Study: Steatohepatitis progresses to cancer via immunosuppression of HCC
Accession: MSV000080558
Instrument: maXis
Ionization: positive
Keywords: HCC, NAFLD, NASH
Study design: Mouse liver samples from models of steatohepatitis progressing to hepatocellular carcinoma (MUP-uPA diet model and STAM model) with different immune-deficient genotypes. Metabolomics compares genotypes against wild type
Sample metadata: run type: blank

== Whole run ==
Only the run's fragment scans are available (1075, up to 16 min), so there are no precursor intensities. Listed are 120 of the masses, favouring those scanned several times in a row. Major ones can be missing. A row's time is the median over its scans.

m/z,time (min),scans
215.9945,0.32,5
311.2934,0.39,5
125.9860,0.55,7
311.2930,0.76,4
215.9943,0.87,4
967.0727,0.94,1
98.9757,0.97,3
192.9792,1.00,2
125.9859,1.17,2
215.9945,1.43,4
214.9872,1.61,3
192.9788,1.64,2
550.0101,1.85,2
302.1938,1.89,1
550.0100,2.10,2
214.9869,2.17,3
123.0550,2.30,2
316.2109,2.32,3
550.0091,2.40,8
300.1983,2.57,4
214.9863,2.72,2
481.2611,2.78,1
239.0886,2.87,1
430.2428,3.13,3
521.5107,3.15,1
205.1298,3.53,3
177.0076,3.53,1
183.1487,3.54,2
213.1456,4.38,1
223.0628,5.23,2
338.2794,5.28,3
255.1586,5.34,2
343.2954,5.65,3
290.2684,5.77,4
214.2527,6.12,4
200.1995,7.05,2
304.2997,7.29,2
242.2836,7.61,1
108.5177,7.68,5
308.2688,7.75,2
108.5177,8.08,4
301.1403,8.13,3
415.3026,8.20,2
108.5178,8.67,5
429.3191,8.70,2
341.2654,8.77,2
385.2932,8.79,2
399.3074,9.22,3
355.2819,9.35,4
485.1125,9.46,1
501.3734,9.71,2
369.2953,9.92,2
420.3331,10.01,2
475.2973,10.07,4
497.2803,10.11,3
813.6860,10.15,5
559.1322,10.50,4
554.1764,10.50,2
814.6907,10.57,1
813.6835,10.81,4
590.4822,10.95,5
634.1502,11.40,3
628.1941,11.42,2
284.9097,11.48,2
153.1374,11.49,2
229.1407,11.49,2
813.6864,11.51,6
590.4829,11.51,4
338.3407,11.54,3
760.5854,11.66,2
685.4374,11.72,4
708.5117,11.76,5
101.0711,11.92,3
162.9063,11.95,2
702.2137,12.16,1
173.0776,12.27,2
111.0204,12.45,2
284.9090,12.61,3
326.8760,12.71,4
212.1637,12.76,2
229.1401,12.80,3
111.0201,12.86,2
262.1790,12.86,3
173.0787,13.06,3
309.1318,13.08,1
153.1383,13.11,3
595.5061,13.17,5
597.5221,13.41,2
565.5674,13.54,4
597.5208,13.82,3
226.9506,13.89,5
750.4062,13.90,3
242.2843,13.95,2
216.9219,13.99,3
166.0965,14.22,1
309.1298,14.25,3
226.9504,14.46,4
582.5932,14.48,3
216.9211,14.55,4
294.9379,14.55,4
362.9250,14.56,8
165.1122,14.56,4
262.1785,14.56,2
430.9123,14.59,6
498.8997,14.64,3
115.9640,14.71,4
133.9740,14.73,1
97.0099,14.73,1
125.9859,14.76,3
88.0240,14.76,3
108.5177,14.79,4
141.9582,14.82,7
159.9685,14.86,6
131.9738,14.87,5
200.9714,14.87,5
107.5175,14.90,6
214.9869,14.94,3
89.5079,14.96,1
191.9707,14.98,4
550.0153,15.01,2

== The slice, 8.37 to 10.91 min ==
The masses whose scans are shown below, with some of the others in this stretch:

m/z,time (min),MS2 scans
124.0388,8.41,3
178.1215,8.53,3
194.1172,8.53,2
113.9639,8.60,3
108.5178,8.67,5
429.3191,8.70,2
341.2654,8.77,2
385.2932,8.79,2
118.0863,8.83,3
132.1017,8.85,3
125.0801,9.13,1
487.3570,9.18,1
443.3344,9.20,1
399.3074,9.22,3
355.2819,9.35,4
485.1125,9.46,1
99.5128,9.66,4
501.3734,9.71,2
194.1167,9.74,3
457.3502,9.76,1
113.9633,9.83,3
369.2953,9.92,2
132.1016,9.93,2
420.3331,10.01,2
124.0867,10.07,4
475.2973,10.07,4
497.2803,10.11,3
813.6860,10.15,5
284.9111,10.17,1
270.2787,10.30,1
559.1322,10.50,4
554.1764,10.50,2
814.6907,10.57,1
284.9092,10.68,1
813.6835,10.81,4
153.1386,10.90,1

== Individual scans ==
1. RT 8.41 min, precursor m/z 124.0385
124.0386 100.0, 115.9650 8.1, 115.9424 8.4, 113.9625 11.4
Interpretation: Tentative composition C6H6NO2+.

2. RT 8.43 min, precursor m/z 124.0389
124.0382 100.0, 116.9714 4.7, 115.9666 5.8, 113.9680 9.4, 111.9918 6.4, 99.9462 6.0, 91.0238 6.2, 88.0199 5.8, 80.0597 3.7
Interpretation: Tentative composition C6H6NO2+. A better scan would help confirm this.

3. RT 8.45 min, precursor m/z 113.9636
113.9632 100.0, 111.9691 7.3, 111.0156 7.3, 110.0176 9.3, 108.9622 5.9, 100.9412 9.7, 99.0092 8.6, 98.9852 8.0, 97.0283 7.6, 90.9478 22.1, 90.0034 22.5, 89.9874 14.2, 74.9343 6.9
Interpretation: Likely iron adduct ion: FeC2H4NO+.

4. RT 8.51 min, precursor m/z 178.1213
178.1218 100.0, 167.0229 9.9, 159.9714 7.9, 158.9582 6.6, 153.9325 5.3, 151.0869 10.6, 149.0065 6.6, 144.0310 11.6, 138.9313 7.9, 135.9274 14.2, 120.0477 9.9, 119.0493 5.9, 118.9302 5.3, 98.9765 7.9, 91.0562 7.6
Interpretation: The ion is C11H16NO+. A better scan would help confirm this.

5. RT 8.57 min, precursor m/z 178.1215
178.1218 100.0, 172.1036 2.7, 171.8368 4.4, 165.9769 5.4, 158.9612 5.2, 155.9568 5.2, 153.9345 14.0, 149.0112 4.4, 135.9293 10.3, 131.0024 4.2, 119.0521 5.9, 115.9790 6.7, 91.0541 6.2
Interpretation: The ion is C11H16NO+. A better scan would help confirm this.

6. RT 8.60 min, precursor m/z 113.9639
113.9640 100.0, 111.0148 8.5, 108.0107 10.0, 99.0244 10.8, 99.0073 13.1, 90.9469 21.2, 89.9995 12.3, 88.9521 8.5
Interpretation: Likely iron adduct ion: FeC2H4NO+. A better scan would help confirm this.

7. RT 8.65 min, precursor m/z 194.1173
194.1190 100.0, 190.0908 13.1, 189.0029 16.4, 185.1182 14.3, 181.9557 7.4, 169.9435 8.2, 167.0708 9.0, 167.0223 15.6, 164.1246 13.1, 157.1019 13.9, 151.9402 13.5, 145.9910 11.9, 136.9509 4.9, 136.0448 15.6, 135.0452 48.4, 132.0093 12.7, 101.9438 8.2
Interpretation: The ion is C11H16NO2+. A better scan would help confirm this.

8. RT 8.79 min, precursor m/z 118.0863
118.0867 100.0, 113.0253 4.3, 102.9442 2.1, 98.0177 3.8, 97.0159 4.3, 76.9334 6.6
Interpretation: Tentative composition C5H12NO2+.

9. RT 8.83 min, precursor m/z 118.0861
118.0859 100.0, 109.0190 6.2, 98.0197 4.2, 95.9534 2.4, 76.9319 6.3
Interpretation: Tentative composition C5H12NO2+.

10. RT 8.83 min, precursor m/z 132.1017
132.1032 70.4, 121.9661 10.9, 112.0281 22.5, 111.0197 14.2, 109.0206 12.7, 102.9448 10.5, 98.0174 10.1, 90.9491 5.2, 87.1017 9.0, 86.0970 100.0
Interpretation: Likely formula C6H13NO2 ([M+H]+, ion C6H14NO2+). Likely class: Carboxylic acids and derivatives. A better scan would help confirm this.
Peaks:
86.0970: C5H12N+ (CH2O2 lost)
132.1032: precursor
Ranked candidates for C6H13NO2 [M+H]+:
Leucine, CC(C)CC(N)C(=O)O: 0.41
Isoleucine, CCC(C)C(N)C(=O)O: 0.08
other: 0.51

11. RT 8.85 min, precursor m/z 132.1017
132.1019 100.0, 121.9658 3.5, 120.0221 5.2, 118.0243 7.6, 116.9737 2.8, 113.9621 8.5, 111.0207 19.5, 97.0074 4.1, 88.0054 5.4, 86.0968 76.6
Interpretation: Likely formula C6H13NO2 ([M+H]+, ion C6H14NO2+). A better scan would help confirm this.
Peaks:
86.0968: C5H12N+ (CH2O2 lost)
132.1019: precursor
Ranked candidates for C6H13NO2 [M+H]+:
Leucine, CC(C)CC(N)C(=O)O: 0.16
Isoleucine, CCC(C)C(N)C(=O)O: 0.03
other: 0.81

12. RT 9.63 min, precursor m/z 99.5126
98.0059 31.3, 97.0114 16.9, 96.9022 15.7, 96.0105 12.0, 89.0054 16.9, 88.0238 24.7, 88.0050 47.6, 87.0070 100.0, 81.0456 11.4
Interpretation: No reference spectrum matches. No confident formula.

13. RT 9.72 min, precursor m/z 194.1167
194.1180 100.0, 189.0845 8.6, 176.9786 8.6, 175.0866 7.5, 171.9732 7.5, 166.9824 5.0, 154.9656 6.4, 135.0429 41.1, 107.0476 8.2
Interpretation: The ion is C11H16NO2+. A better scan would help confirm this.
Peaks:
107.0476: C7H7O+ (C4H9NO lost)
135.0429: C8H7O2+ (C3H9N lost)
194.1180: precursor

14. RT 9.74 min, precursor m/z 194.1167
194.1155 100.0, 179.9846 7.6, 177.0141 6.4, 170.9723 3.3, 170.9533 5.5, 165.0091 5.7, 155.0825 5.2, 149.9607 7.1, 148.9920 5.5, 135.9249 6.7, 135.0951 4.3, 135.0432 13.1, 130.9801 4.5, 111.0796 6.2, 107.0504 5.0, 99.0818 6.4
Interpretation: The ion is C11H16NO2+. A better scan would help confirm this.

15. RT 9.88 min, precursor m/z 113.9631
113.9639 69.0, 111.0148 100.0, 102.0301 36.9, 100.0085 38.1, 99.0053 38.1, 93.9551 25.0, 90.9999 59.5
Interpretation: Reads as inorganic or metal-containing ion. A better scan would help confirm this.

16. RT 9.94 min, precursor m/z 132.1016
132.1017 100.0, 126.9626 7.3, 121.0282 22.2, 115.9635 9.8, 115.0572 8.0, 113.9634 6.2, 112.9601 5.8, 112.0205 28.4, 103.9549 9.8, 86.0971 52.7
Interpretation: Likely formula C6H13NO2 ([M+H]+, ion C6H14NO2+).

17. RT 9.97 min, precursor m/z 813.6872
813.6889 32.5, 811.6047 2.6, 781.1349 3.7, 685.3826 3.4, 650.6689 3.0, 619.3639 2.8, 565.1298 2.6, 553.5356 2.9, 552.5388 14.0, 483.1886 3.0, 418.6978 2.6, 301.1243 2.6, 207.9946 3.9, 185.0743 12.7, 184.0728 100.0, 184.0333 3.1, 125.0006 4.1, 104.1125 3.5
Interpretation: SM 42:2;O2, C47H93N2O6P, [M+H]+; sphingomyelin by its class-specific fragments. Only the total of carbons and double bonds is known.
Peaks:
125.0006: C2H6O4P+
184.0728: C5H15NO4P+
813.6889: precursor

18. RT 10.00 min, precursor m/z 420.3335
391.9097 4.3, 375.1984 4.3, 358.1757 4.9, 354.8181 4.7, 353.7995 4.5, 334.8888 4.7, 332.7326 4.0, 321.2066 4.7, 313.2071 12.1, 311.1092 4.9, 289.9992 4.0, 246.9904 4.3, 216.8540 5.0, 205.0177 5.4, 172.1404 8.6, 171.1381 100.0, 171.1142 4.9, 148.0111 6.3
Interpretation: Tentatively Triethylene glycol bis(2-ethylhexanoate), CCCCC(CC)C(=O)OCCOCCOCCOC(=O)C(CC)CCCC or a related isomer (C22H42O6, [M+NH4]+). A better scan would help confirm this.
Peaks:
171.1381: C10H19O2+
Ranked candidates for C22H42O6 [M+NH4]+:
Triethylene glycol bis(2-ethylhexanoate), CCCCC(CC)C(=O)OCCOCCOCCOC(=O)C(CC)CCCC: 0.27
other: 0.73

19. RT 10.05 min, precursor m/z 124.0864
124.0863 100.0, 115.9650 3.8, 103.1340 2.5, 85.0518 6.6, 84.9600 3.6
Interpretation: The ion is C6H10N3+. A better scan would help confirm this.

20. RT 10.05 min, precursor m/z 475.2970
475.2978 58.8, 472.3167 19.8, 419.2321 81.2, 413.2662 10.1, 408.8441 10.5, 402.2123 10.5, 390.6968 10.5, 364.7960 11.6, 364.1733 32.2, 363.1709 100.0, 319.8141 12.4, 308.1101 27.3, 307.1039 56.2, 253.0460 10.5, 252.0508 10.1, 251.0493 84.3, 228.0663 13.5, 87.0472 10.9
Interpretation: Tentative composition C28H44O4P+.

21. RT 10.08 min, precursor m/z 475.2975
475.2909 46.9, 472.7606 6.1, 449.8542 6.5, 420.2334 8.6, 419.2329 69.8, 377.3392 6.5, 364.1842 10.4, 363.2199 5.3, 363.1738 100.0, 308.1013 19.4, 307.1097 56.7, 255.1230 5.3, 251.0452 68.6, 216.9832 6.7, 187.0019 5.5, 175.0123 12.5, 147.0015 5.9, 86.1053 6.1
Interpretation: Tentatively bis(2,4-ditert-butylphenyl) hydrogen phosphate, CC(C)(C)c1ccc(OP(=O)(O)Oc2ccc(C(C)(C)C)cc2C(C)(C)C)c(C(C)(C)C)c1 (C28H43O4P, [M+H]+).
Peaks:
251.0452: C12H12O4P+
307.1097: C16H20O4P+
363.1738: C20H28O4P+
419.2329: C24H36O4P+ (C4H8 lost)
Ranked candidates for C28H43O4P [M+H]+:
bis(2,4-ditert-butylphenyl) hydrogen phosphate, CC(C)(C)c1ccc(OP(=O)(O)Oc2ccc(C(C)(C)C)cc2C(C)(C)C)c(C(C)(C)C)c1: 0.54
other: 0.46

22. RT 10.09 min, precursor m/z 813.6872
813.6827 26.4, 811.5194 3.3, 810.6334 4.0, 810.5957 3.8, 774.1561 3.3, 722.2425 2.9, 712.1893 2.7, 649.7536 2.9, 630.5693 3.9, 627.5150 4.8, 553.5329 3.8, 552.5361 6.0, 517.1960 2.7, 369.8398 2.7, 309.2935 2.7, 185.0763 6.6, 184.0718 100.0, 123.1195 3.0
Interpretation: [M+H]+ of SM 42:2;O2, C47H93N2O6P (rule-based lipid annotation). Sum composition; the individual chains are not resolved.
Peaks:
184.0718: C5H15NO4P+
552.5361: C35H70NO3+
813.6827: precursor

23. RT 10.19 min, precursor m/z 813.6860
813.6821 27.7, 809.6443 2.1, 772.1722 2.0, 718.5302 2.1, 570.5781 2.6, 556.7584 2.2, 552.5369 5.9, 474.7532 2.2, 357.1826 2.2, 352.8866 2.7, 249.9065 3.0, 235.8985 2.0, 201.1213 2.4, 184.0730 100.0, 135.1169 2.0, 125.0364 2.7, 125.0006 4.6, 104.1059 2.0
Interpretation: Level 3: SM 42:2;O2 | C47H93N2O6P | [M+H]+.
Peaks:
125.0006: C2H6O4P+
184.0730: C5H15NO4P+
552.5369: C35H70NO3+
813.6821: precursor

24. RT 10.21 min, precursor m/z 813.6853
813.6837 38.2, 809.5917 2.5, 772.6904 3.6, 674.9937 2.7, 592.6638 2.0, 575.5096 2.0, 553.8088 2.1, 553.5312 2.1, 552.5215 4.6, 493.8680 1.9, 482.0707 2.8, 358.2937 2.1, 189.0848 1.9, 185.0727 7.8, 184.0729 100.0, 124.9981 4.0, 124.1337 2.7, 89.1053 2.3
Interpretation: [M+H]+ of SM 42:2;O2, C47H93N2O6P (rule-based lipid annotation).
Peaks:
184.0729: C5H15NO4P+
813.6837: precursor

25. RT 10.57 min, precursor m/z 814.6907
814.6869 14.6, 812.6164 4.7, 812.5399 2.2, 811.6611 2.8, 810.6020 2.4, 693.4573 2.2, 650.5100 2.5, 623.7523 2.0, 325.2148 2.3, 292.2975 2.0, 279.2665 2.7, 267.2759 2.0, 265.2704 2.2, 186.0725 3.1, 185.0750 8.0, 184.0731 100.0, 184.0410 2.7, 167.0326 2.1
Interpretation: Tentative composition C47H94N2O6P+. The selected precursor is its M+1 isotope peak.

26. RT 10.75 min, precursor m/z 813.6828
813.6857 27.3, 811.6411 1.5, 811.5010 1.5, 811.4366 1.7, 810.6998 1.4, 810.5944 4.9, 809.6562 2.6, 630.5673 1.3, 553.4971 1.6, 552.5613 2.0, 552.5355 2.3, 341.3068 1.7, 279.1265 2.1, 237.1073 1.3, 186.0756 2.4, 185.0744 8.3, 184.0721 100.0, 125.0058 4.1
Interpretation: SM 42:2;O2, C47H93N2O6P, [M+H]+; sphingomyelin by its class-specific fragments. Sum composition; the individual chains are not resolved.
Peaks:
184.0721: C5H15NO4P+
813.6857: precursor

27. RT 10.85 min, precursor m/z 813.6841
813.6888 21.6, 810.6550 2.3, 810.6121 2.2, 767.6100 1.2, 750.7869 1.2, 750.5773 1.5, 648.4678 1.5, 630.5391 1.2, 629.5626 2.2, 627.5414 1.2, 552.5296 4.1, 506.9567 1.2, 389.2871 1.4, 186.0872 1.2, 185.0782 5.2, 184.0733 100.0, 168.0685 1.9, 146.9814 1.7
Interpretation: SM 42:2;O2, C47H93N2O6P, [M+H]+; sphingomyelin by its class-specific fragments.
Peaks:
184.0733: C5H15NO4P+
813.6888: precursor

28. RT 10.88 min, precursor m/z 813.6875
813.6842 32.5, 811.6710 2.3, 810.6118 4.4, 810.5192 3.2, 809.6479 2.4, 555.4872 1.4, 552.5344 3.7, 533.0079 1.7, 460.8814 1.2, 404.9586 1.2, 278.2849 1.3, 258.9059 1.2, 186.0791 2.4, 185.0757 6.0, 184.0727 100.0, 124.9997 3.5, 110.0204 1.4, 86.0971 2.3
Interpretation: sphingomyelin; SM 42:2;O2; C47H93N2O6P; [M+H]+.
Peaks:
184.0727: C5H15NO4P+
813.6842: precursor

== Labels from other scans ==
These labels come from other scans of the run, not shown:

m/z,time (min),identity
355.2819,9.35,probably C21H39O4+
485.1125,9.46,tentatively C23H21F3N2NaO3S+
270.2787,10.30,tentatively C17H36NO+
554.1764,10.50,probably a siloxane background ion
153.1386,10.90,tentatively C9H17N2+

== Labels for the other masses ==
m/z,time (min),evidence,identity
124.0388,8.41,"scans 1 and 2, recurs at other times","tentatively C6H6NO2+ (perhaps background, or a peak's tail)"
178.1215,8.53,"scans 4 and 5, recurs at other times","probably C11H16NO+ (perhaps background, or a peak's tail)"
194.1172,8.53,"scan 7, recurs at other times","probably C11H16NO2+ (perhaps background, or a peak's tail)"
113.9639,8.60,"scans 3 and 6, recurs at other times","probably an iron adduct ion (perhaps background, or a peak's tail)"
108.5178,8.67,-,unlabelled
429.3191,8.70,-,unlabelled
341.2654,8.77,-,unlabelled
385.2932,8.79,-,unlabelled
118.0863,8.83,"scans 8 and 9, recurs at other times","tentatively C5H12NO2+ (perhaps background, or a peak's tail)"
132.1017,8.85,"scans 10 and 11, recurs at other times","probably C6H13NO2 [M+H]+ (perhaps background, or a peak's tail)"
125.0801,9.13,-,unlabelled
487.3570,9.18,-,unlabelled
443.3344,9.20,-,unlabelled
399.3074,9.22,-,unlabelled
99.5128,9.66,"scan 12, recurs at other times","unlabelled (perhaps background, or a peak's tail)"
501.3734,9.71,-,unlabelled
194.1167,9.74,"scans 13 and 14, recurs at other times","probably C11H16NO2+ (perhaps background, or a peak's tail)"
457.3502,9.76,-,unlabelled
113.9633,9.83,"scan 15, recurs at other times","probably an inorganic or metal-containing ion (perhaps background, or a peak's tail)"
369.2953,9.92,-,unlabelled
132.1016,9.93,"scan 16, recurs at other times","probably C6H13NO2 [M+H]+ (perhaps background, or a peak's tail)"
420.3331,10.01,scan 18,"tentatively Triethylene glycol bis(2-ethylhexanoate) or an isomer, C22H42O6 [M+NH4]+, usually a lab contaminant"
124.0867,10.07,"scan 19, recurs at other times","probably C6H10N3+ (perhaps background, or a peak's tail)"
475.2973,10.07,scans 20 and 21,"tentatively bis(2,4-ditert-butylphenyl) hydrogen phosphate, C28H43O4P [M+H]+, usually a lab contaminant"
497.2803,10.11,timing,"probably [M+Na]+ of the molecule that gives 475.2973 (C28H43O4P), usually a lab contaminant"
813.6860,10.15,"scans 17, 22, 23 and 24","SM 42:2;O2, C47H93N2O6P [M+H]+"
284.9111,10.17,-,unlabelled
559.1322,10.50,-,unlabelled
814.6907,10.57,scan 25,perhaps an isotope peak of C47H94N2O6P+
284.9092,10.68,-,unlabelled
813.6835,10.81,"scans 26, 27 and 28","SM 42:2;O2, C47H93N2O6P [M+H]+"

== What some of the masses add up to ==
- At 10.07 min, 2 masses probably come from one molecule, tentatively bis(2,4-ditert-butylphenyl) hydrogen phosphate (C28H43O4P), usually a lab contaminant: 475.2973 [M+H]+ and 497.2803 [M+Na]+.